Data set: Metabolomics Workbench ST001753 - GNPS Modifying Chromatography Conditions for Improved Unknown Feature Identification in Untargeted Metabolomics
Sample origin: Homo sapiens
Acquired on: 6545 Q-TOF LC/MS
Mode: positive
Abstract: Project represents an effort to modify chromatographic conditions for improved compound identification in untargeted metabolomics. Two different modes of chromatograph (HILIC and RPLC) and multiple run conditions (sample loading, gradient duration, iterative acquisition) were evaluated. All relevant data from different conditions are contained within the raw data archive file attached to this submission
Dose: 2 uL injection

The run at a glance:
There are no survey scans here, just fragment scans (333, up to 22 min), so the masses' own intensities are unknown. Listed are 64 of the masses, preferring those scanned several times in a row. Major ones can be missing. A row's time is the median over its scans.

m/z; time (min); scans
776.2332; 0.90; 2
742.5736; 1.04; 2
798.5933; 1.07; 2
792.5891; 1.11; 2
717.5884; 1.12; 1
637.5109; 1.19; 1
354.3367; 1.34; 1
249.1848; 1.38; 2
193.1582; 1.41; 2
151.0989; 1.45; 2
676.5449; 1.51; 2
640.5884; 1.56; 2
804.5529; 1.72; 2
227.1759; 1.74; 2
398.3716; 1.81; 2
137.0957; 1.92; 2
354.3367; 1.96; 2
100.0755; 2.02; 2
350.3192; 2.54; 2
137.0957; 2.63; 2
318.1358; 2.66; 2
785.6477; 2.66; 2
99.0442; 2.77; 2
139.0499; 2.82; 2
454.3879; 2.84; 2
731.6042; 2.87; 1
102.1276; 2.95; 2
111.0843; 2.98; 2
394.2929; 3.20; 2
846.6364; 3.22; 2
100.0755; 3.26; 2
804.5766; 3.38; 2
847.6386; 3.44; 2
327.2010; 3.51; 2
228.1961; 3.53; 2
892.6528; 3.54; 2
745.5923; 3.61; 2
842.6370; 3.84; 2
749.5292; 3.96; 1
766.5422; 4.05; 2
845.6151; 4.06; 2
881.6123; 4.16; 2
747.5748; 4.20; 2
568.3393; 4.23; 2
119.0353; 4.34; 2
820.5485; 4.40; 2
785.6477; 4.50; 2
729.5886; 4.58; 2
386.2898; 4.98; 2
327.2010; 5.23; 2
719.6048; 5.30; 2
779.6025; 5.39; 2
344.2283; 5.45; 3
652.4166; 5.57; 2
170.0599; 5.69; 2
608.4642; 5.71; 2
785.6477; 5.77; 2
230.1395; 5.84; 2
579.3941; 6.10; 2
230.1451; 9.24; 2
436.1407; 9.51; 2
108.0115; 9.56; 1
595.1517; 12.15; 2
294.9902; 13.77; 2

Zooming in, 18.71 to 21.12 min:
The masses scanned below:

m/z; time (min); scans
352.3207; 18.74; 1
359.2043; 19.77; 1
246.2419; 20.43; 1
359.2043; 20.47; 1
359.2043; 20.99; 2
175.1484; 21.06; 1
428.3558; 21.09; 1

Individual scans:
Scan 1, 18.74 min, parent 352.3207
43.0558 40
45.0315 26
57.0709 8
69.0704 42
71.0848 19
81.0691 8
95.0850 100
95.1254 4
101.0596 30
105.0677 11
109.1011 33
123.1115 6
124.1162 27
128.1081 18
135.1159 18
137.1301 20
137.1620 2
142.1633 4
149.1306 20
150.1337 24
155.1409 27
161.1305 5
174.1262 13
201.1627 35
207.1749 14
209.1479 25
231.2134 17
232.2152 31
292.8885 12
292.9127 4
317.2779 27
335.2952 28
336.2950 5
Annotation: Composition C22H42NO2+; not identified further. Some main peaks are unassigned, so the spectrum may be mixed.

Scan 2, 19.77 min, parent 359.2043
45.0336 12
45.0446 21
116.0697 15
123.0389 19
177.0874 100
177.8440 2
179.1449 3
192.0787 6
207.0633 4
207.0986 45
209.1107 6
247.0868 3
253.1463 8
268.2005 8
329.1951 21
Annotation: Precursor loses CH2O to 329.1951. By mass alone: 116.0697 C5H10NO2+, 45.0336 C2H5O+. Formula: undetermined. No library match.

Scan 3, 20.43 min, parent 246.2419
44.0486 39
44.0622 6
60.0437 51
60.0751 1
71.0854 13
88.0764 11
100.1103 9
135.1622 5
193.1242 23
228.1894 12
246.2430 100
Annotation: Tentative composition C14H32NO2+.
Fragment ions:
- 246.2430: C14H32NO2+ precursor
- 88.0764: C4H10NO+
- 71.0854: C5H11+
- 60.0437: C2H6NO+
- 44.0486: C2H6N+
Candidates for C14H28O2 [M+NH4]+, with the chance of each:
- Myristic acid, CCCCCCCCCCCCCC(=O)O 0.19
- something else 0.81

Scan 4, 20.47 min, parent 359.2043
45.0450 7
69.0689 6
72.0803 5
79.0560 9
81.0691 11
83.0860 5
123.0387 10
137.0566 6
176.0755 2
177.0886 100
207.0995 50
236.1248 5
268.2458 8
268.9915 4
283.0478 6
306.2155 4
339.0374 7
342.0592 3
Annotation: By mass alone: 83.0860 C6H11+, 69.0689 C5H9+. Formula: undetermined. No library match.

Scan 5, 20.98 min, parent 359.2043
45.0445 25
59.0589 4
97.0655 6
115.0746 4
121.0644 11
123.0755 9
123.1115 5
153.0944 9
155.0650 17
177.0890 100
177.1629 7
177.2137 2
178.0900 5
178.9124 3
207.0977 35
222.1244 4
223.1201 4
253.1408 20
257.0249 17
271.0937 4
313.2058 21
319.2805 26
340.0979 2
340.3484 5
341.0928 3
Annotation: Tentatively COCN(CO)c1nc(N(COC)COC)nc(N(COC)COC)n1 or a related isomer (C14H28N6O6, [M+H-H2O]+).
Fragment ions:
- 253.1408: C10H17N6O2+
- 222.1244: C11H16N3O2+
- 207.0977: C7H15N2O5+
- 177.0890: C7H9N6+
- 123.0755: C3H11N2O3+
- 121.0644: C8H9O+
- 97.0655: C6H9O+
Candidates for C14H28N6O6 [M+H-H2O]+, with the chance of each:
- COCN(CO)c1nc(N(COC)COC)nc(N(COC)COC)n1 0.21
- something else 0.79

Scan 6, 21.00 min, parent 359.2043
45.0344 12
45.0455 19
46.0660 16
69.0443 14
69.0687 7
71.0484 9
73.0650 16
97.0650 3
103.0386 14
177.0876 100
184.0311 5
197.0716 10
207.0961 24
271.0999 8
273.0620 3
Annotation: By mass alone: 103.0386 C4H7O3+, 69.0687 C5H9+, 69.0443 C3H5N2+, 46.0660 C2H8N+, 45.0344 C2H5O+. Tentative formulas, best first: C14H27N6O5+, score 0.09. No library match.

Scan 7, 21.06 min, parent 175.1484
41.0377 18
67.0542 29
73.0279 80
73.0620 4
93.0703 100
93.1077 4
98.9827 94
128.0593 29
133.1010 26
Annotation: Tentative composition C13H19+.

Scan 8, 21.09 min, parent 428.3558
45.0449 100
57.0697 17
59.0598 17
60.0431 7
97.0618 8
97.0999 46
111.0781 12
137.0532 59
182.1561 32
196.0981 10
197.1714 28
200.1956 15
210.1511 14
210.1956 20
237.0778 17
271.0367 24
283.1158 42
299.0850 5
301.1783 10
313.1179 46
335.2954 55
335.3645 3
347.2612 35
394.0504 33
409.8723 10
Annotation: By mass alone: 97.0999 C7H13+, 59.0598 C2H7N2+, 57.0697 C4H9+. Formula: undetermined. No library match.

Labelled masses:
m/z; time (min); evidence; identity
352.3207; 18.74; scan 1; probably C22H42NO2+ (the spectrum may be mixed)
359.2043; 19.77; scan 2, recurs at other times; no label (perhaps background, or a peak's tail)
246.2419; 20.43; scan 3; tentatively C14H32NO2+
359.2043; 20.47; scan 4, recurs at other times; no label (perhaps background, or a peak's tail)
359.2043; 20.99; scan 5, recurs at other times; tentatively COCN(CO)c1nc(N(COC)COC)nc(N(COC)COC)n1 or an isomer, C14H28N6O6 [M+H-H2O]+, usually a lab contaminant (perhaps background, or a peak's tail)
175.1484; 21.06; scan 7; tentatively C13H19+
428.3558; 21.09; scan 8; no label